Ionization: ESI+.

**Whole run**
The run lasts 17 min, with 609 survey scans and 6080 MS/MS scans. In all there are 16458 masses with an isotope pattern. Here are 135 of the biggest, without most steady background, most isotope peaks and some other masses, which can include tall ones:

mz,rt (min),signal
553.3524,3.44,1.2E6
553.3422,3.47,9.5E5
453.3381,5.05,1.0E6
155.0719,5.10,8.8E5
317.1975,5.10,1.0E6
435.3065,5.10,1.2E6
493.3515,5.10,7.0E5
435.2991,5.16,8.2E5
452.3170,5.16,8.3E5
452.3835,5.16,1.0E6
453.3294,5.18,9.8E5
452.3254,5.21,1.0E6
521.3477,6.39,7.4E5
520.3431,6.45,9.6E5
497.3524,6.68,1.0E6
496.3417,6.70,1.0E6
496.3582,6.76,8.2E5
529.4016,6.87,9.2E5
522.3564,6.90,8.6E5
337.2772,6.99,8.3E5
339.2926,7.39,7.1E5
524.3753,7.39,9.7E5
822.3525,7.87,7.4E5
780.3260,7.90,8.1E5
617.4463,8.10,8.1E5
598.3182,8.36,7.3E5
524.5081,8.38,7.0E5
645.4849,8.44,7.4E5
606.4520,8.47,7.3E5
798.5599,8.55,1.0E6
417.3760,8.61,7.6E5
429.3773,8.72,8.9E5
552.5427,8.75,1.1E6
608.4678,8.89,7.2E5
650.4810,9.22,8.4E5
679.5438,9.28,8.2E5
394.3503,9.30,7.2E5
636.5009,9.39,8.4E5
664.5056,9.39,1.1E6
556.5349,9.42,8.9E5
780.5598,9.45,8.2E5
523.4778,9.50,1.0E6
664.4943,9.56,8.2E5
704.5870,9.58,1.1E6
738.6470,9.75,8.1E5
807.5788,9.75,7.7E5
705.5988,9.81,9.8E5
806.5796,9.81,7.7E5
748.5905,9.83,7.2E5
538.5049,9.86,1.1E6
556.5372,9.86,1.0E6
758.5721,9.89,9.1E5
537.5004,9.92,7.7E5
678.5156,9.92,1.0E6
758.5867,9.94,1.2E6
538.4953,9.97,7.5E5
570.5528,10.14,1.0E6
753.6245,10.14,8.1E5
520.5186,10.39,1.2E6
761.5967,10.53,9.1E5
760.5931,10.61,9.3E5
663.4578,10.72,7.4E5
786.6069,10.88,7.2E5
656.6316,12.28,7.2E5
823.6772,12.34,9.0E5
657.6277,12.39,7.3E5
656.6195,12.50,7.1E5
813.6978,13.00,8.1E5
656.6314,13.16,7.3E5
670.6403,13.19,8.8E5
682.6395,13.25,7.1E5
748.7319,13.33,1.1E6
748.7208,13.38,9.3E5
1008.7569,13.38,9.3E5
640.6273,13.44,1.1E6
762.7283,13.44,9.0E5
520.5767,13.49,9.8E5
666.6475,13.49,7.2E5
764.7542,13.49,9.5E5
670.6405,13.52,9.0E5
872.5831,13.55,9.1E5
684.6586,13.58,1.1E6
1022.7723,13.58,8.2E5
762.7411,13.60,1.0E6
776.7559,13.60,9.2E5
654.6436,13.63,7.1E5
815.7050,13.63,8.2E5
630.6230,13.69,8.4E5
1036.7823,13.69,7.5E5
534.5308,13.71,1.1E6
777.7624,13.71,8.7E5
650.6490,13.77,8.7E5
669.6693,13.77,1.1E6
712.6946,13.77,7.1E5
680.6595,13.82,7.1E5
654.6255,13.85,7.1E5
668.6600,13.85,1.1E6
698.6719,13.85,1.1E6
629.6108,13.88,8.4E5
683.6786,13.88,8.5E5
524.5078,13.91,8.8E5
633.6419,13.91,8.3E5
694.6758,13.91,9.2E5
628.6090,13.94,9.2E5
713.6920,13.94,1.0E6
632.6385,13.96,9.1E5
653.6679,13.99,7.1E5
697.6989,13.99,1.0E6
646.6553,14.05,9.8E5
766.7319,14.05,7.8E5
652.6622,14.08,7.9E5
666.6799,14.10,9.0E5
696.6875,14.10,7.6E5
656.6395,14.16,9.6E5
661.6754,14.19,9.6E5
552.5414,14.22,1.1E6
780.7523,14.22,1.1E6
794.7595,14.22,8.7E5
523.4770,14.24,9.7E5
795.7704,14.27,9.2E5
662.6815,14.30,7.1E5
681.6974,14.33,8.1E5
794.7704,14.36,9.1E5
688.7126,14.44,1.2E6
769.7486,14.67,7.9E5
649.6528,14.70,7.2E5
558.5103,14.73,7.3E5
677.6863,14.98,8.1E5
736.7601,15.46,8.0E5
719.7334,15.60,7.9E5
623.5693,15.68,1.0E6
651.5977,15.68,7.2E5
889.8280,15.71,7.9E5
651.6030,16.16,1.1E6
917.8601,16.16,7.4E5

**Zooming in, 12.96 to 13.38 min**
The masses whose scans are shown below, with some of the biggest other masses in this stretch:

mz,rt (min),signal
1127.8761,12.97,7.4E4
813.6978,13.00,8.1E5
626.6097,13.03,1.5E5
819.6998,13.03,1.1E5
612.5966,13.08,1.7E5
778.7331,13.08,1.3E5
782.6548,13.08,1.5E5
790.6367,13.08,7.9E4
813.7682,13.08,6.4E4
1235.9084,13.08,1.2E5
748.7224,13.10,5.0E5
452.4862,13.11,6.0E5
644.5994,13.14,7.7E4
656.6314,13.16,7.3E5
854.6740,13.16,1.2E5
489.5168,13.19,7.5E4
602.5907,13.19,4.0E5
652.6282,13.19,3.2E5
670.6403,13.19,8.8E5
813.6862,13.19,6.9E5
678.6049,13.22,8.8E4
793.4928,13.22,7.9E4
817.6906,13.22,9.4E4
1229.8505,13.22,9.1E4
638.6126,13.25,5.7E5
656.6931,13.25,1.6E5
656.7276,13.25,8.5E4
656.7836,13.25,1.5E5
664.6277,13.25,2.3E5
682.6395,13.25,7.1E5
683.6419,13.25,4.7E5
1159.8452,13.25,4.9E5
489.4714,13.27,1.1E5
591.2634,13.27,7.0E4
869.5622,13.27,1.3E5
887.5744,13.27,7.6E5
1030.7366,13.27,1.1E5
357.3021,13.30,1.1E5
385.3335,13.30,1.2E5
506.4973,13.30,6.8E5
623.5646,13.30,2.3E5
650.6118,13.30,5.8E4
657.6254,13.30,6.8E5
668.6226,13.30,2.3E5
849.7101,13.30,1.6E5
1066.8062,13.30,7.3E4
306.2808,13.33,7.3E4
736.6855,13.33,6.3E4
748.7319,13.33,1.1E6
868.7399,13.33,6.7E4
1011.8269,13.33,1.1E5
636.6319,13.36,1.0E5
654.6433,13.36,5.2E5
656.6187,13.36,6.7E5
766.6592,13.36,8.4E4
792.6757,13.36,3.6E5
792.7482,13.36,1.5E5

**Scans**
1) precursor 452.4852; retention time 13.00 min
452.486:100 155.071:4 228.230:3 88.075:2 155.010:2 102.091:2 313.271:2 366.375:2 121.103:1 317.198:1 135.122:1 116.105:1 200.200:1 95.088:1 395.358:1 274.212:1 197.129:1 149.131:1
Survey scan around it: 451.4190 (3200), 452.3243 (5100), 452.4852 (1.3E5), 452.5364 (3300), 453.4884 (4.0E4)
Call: Tentative composition C30H62NO+. A better scan would help confirm this.

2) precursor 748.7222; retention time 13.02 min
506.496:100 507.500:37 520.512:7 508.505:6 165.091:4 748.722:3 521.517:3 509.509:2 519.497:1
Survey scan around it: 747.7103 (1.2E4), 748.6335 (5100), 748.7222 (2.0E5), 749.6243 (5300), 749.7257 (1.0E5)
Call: Tentative formulas, best first: C48H94NO4+ 0.82. Assuming C48H94NO4+: fragment formulas: 520.512 C34H66NO2+, 506.496 C33H64NO2+, 165.091 C10H13O2+.

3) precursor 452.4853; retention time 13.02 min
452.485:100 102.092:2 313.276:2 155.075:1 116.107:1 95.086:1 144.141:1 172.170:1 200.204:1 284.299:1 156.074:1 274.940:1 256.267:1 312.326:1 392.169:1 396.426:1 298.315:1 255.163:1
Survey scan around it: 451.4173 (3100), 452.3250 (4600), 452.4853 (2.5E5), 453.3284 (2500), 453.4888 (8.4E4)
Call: Fragments: 312.326 C20H42NO+, 172.170 C10H22NO+, 116.107 C6H14NO+, 102.092 C5H12NO+, 95.086 C7H11+. Tentative composition C30H62NO+.

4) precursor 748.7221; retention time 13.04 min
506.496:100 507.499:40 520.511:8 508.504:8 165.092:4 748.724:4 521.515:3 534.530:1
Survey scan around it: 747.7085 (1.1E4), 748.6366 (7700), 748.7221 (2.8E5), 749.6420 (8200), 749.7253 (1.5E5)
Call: Tentative formulas, best first: C48H94NO4+ 0.79.

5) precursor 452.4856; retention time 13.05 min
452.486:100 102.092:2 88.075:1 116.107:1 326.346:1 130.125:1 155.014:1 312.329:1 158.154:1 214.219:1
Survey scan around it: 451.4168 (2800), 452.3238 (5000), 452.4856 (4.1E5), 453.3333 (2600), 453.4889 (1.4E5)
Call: C30H62NO+; most likely C30H61NO as [M+H]+. No structure assigned. Confidence 0.79.
Chance of each structure for C30H61NO [M+H]+: N-tetradecylhexadecanamide, CCCCCCCCCCCCCCCC(=O)NCCCCCCCCCCCCCC (0.29) | N-decylicosanamide, CCCCCCCCCCCCCCCCCCCC(=O)NCCCCCCCCCC (0.25) | N-dodecyloctadecanamide, CCCCCCCCCCCCCCCCCC(=O)NCCCCCCCCCCCC (0.11) | N-pentylpentacosanamide, CCCCCCCCCCCCCCCCCCCCCCCCC(=O)NCCCCC (0.11) | N-octadecyldodecanamide, CCCCCCCCCCCCCCCCCCNC(=O)CCCCCCCCCCC (0.09) | none of these (0.15)

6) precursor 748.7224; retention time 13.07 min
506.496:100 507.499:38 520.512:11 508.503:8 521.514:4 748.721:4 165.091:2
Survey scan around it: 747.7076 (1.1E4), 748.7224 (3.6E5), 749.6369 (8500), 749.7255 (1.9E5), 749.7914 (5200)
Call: Tentative formulas, best first: C48H94NO4+ 0.78. Assuming C48H94NO4+: fragments: 520.512 C34H66NO2+, 506.496 C33H64NO2+.

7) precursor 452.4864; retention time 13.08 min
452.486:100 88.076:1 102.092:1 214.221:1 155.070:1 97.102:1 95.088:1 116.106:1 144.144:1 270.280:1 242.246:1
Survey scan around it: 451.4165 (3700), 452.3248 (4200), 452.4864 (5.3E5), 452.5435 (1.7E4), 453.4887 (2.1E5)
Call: Tentative composition C30H62NO+. A better scan would help confirm this.

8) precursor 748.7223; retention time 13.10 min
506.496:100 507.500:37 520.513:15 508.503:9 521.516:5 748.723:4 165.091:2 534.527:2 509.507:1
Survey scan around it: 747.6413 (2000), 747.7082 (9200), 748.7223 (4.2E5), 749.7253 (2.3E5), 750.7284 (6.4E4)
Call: Tentative formulas, best first: C48H94NO4+ 0.82.

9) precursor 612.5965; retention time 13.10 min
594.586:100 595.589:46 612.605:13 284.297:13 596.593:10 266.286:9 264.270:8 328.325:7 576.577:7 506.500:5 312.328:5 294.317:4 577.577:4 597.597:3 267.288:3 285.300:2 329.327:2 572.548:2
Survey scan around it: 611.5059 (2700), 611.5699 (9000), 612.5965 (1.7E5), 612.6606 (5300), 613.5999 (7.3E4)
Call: Mass differences fit H2O to 594.586. Probably Cer 38:0;O3, C38H77NO4, as [M+H]+. Confidence 0.87.

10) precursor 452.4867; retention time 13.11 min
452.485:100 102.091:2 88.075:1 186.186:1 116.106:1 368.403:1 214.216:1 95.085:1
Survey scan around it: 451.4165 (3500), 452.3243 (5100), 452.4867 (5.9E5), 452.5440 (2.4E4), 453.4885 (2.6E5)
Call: Tentative composition C30H62NO+. Confidence 0.63.

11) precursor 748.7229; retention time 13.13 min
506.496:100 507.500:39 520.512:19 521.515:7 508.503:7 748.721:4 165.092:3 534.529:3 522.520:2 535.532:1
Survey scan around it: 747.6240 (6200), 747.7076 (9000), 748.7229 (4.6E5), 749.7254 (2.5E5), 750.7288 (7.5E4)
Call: Tentative formulas, best first: C48H94NO4+ 0.80. Assuming C48H94NO4+: fragments: 520.512 C34H66NO2+, 506.496 C33H64NO2+.

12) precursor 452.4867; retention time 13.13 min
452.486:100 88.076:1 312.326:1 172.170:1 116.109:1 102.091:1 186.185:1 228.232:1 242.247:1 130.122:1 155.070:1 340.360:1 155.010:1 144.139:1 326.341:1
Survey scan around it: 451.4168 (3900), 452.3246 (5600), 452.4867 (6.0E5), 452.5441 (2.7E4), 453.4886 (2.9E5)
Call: Assigned ions: 312.326 C20H42NO+, 88.076 C4H10NO+. Tentatively N-hexadecyltetradecanamide, CCCCCCCCCCCCCCCCNC(=O)CCCCCCCCCCCCC or a related isomer (C30H61NO, [M+H]+). Confidence 0.50.
Chance of each structure for C30H61NO [M+H]+: N-hexadecyltetradecanamide, CCCCCCCCCCCCCCCCNC(=O)CCCCCCCCCCCCC (0.16) | N-decylicosanamide, CCCCCCCCCCCCCCCCCCCC(=O)NCCCCCCCCCC (0.13) | N-tetradecylhexadecanamide, CCCCCCCCCCCCCCCC(=O)NCCCCCCCCCCCCCC (0.13) | N-pentadecylpentadecanamide, CCCCCCCCCCCCCCCNC(=O)CCCCCCCCCCCCCC (0.07) | N-octyldocosanamide, CCCCCCCCCCCCCCCCCCCCCC(=O)NCCCCCCCC (0.07) | none of these (0.44)

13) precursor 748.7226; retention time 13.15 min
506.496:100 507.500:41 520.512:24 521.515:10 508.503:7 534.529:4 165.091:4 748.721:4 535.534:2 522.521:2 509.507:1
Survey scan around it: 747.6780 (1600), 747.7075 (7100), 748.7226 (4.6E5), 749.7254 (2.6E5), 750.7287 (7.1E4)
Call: Tentative formulas, best first: C48H94NO4+ 0.77.

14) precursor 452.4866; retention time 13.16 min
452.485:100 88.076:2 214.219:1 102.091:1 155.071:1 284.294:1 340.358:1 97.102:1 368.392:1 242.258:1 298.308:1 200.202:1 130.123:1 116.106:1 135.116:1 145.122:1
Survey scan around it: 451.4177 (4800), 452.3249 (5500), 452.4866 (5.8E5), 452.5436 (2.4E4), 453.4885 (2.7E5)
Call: Tentative composition C30H62NO+. Confidence 0.51.
Chance of each structure for C30H61NO [M+H]+: N-octadecyldodecanamide, CCCCCCCCCCCCCCCCCCNC(=O)CCCCCCCCCCC (0.24) | N-dodecyloctadecanamide, CCCCCCCCCCCCCCCCCC(=O)NCCCCCCCCCCCC (0.09) | N-tetradecylhexadecanamide, CCCCCCCCCCCCCCCC(=O)NCCCCCCCCCCCCCC (0.07) | N-octyldocosanamide, CCCCCCCCCCCCCCCCCCCCCC(=O)NCCCCCCCC (0.04) | N-dodecyl-16-methylheptadecanamide, CCCCCCCCCCCCNC(=O)CCCCCCCCCCCCCCC(C)C (0.03) | none of these (0.53)

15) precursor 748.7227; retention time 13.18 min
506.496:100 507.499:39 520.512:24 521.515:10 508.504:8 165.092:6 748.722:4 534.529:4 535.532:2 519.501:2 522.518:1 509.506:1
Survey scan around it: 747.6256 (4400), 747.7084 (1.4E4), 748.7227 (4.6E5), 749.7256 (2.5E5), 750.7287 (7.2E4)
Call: Tentative formulas, best first: C48H94NO4+ 0.81.

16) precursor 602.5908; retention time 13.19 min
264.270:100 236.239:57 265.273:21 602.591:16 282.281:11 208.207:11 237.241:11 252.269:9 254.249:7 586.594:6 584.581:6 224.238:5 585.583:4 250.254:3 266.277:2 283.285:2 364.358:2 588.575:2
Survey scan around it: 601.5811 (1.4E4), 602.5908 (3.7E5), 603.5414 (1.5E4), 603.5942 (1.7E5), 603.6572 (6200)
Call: Fragments are those of a ceramide. Mass fits Cer 40:2;O2, C40H77NO3, as [M+H-H2O]+.

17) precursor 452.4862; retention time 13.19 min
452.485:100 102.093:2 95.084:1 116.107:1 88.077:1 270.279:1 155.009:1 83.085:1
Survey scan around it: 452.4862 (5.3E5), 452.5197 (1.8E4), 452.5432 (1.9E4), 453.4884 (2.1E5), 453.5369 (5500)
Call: Tentative composition C30H62NO+. A better scan would help confirm this.

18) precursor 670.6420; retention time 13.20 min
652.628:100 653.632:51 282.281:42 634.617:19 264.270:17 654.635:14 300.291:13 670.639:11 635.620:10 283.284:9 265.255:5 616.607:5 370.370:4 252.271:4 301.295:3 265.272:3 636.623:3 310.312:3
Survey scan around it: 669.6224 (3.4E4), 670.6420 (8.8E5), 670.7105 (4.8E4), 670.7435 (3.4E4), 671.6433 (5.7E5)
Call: C41H84NO5+; most likely C41H83NO5 as [M+H]+. No structure assigned. Confidence 0.98.

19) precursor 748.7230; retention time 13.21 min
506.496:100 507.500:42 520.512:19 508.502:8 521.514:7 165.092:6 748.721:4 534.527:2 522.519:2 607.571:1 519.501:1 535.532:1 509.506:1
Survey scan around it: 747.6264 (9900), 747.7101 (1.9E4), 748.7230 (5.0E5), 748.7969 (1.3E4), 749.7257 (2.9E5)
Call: Tentative formulas, best first: C48H94NO4+ 0.80.

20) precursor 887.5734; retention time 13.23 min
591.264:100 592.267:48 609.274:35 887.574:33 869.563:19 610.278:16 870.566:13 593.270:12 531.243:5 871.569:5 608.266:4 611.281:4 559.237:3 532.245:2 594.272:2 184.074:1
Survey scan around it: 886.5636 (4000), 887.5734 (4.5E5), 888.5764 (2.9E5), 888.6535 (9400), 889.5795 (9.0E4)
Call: Mass differences fit H2O to 869.563. Tentative composition C55H75N4O6+. The call may need more than this one scan. Confidence 0.78.
Chance of each structure for C55H74N4O6 [M+H]+: Bacteriochlorophyll B, CC=C1c2cc3[nH]c4c(c3C)C(=O)C(C(=O)OC)c4c3nc(cc4[nH]c(cc(n2)C1C)c(C(C)=O)c4C)C(C)C3CCC(=O)OCC=C(C)CCCC(C)CCCC(C)CCCC(C)C (0.13) | C=Cc1c2[nH]c(c1C)C=C1NC(=C3c4[nH]c(c(C)c4C(=O)C3C(=O)OC)C=c3[nH]c(c(C=O)c3CC)=C2)C(CCC(=O)OCC=C(C)CCCC(C)CCCC(C)CCCC(C)C)C1C (0.04) | C=CC1=C(C)C2=NC1=CC1=NC(=CC3=C(C)C4=C(O)C(C(=O)OC)C(=C5NC(=C2)C(C)C5CCC(=O)OCC=C(C)CCCC(C)CCCC(C)CCCC(C)C)C4=N3)C(CC)=C1OC (0.03) | none of these (0.80)

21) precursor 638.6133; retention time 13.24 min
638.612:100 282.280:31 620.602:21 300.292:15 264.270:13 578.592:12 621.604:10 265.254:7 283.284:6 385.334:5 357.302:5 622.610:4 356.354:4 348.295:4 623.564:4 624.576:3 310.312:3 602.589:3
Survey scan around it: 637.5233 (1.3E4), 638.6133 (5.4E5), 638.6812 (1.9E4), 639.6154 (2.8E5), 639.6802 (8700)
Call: Assigned ions: 620.602 C40H78NO3+, 300.292 C18H38NO2+, 282.280 C18H36NO+. Composition C40H80NO4+; not identified further. Confidence 0.99.

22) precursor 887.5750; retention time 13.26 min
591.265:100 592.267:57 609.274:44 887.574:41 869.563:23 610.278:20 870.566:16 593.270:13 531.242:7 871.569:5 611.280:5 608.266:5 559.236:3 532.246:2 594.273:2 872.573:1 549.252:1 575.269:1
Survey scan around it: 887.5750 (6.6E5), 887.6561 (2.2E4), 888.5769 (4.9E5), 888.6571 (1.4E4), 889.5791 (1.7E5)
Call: Mass differences fit H2O to 869.563. Tentative composition C55H75N4O6+. The call may need more than this one scan. Confidence 0.73.
Chance of each structure for C55H74N4O6 [M+H]+: Bacteriochlorophyll B, CC=C1c2cc3[nH]c4c(c3C)C(=O)C(C(=O)OC)c4c3nc(cc4[nH]c(cc(n2)C1C)c(C(C)=O)c4C)C(C)C3CCC(=O)OCC=C(C)CCCC(C)CCCC(C)CCCC(C)C (0.12) | C=Cc1c2[nH]c(c1C)C=C1NC(=C3c4[nH]c(c(C)c4C(=O)C3C(=O)OC)C=c3[nH]c(c(C=O)c3CC)=C2)C(CCC(=O)OCC=C(C)CCCC(C)CCCC(C)CCCC(C)C)C1C (0.04) | none of these (0.84)

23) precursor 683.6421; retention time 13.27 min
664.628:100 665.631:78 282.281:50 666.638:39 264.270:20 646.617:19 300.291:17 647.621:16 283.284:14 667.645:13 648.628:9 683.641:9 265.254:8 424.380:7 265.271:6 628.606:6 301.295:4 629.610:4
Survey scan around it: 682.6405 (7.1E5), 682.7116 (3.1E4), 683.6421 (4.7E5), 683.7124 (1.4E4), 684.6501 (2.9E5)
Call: Mass differences fit H2O to 665.631, 2 H2O to 647.621. Lipid Cer 42:1;O4 (C42H83NO5, [M+H]+); chains and positions are not fixed. The selected precursor is its M+1 isotope peak. Confidence 0.92.

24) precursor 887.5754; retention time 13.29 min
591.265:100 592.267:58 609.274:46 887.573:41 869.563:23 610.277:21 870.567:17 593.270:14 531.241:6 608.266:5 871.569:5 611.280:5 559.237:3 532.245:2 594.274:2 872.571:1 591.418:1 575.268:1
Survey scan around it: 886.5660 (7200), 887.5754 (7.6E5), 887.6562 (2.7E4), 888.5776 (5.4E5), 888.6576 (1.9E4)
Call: Mass differences fit H2O to 869.563. Tentative composition C55H75N4O6+. The call may need more than this one scan. Confidence 0.57.
Chance of each structure for C55H74N4O6 [M+H]+: Bacteriochlorophyll B, CC=C1c2cc3[nH]c4c(c3C)C(=O)C(C(=O)OC)c4c3nc(cc4[nH]c(cc(n2)C1C)c(C(C)=O)c4C)C(C)C3CCC(=O)OCC=C(C)CCCC(C)CCCC(C)CCCC(C)C (0.10) | C=Cc1c2[nH]c(c1C)C=C1NC(=C3c4[nH]c(c(C)c4C(=O)C3C(=O)OC)C=c3[nH]c(c(C=O)c3CC)=C2)C(CCC(=O)OCC=C(C)CCCC(C)CCCC(C)CCCC(C)C)C1C (0.03) | none of these (0.87)

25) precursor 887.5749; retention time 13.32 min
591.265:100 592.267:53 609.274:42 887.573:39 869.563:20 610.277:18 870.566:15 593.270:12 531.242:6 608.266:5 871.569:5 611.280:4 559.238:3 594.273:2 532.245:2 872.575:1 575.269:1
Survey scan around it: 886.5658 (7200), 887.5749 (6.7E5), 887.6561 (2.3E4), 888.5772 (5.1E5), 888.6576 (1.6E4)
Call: Mass differences fit H2O to 869.563. Tentative composition C55H75N4O6+. The call may need more than this one scan. Confidence 0.78.
Chance of each structure for C55H74N4O6 [M+H]+: Bacteriochlorophyll B, CC=C1c2cc3[nH]c4c(c3C)C(=O)C(C(=O)OC)c4c3nc(cc4[nH]c(cc(n2)C1C)c(C(C)=O)c4C)C(C)C3CCC(=O)OCC=C(C)CCCC(C)CCCC(C)CCCC(C)C (0.13) | C=Cc1c2[nH]c(c1C)C=C1NC(=C3c4[nH]c(c(C)c4C(=O)C3C(=O)OC)C=c3[nH]c(c(C=O)c3CC)=C2)C(CCC(=O)OCC=C(C)CCCC(C)CCCC(C)CCCC(C)C)C1C (0.04) | C=CC1=C(C)C2=NC1=CC1=NC(=CC3=C(C)C4=C(O)C(C(=O)OC)C(=C5NC(=C2)C(C)C5CCC(=O)OCC=C(C)CCCC(C)CCCC(C)CCCC(C)C)C4=N3)C(CC)=C1OC (0.03) | none of these (0.80)

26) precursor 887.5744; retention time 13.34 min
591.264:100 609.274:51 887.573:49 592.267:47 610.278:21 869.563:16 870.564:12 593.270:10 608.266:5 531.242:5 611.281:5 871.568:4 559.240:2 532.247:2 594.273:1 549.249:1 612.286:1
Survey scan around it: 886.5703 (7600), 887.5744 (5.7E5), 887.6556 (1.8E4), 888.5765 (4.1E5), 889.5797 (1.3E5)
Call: Mass differences fit H2O to 869.563. Tentative composition C55H75N4O6+. The call may need more than this one scan. Confidence 0.78.
Chance of each structure for C55H74N4O6 [M+H]+: Bacteriochlorophyll B, CC=C1c2cc3[nH]c4c(c3C)C(=O)C(C(=O)OC)c4c3nc(cc4[nH]c(cc(n2)C1C)c(C(C)=O)c4C)C(C)C3CCC(=O)OCC=C(C)CCCC(C)CCCC(C)CCCC(C)C (0.13) | C=Cc1c2[nH]c(c1C)C=C1NC(=C3c4[nH]c(c(C)c4C(=O)C3C(=O)OC)C=c3[nH]c(c(C=O)c3CC)=C2)C(CCC(=O)OCC=C(C)CCCC(C)CCCC(C)CCCC(C)C)C1C (0.04) | C=CC1=C(C)C2=NC1=CC1=NC(=CC3=C(C)C4=C(O)C(C(=O)OC)C(=C5NC(=C2)C(C)C5CCC(=O)OCC=C(C)CCCC(C)CCCC(C)CCCC(C)C)C4=N3)C(CC)=C1OC (0.03) | none of these (0.80)

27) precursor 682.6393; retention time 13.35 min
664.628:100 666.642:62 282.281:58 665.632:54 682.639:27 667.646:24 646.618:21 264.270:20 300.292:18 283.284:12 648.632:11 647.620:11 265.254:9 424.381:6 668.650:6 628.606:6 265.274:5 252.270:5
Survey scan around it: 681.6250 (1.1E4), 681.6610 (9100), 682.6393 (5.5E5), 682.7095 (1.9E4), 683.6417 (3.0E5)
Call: Composition C42H84NO5+; not identified further. Confidence 1.00. Class: Sphingolipids.

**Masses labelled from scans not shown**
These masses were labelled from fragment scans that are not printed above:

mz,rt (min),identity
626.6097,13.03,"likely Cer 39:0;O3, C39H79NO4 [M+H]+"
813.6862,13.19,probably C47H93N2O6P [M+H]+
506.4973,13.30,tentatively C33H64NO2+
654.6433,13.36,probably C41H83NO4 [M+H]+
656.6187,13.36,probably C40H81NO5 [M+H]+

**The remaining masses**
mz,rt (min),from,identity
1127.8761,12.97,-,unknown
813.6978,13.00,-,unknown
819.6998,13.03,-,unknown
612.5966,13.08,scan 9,"likely Cer 38:0;O3, C38H77NO4 [M+H]+"
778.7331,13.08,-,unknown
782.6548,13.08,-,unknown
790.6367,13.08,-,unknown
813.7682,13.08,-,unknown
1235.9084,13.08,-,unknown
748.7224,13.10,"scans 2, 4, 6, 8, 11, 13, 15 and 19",unknown
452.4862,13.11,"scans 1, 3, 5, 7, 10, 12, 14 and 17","tentatively N-hexadecyltetradecanamide or an isomer, C30H61NO [M+H]+"
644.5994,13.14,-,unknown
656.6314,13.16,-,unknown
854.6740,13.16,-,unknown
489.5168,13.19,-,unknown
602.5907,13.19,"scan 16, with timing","Cer 40:2;O2, C40H77NO3 [M+H-H2O]+, though it may just be an in-source fragment of the molecule that gives 638.6126 (C40H80NO4+)"
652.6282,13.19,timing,probably [M+H-H2O]+ of the molecule that gives 670.6403 (C41H83NO5)
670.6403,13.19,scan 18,probably C41H83NO5 [M+H]+
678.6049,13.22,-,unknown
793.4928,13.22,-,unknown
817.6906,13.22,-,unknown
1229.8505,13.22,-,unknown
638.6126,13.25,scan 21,C40H80NO4+
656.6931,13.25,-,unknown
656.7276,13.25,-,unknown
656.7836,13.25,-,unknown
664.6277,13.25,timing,probably an in-source fragment of the molecule that gives 682.6395 (C42H84NO5+)
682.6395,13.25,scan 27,C42H84NO5+
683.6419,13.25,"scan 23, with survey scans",probably an isotope peak of 682.6395
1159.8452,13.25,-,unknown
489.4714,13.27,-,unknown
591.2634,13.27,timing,probably an in-source fragment of the molecule that gives 887.5744 (tentatively C55H75N4O6+)
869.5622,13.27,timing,probably an in-source fragment of the molecule that gives 887.5744 (tentatively C55H75N4O6+)
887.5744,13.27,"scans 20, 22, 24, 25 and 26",tentatively C55H75N4O6+
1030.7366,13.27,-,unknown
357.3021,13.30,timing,probably an in-source fragment of the molecule that gives 638.6126 (C40H80NO4+)
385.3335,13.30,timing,probably an in-source fragment of the molecule that gives 638.6126 (C40H80NO4+)
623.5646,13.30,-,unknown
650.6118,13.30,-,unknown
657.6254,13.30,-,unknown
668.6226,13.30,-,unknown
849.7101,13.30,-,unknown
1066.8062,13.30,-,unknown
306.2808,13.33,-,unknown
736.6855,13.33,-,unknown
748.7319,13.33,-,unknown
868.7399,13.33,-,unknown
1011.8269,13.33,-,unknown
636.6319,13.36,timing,probably [M+H-H2O]+ of the molecule that gives 654.6433 (C41H83NO4)
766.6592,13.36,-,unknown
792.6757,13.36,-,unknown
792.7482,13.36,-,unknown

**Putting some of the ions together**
- At 13.19 min, 2 masses probably come from one molecule, C41H83NO5: 670.6403 [M+H]+ and 652.6282 [M+H-H2O]+.
- At 13.36 min, 2 masses probably come from one molecule, C41H83NO4: 654.6433 [M+H]+ and 636.6319 [M+H-H2O]+.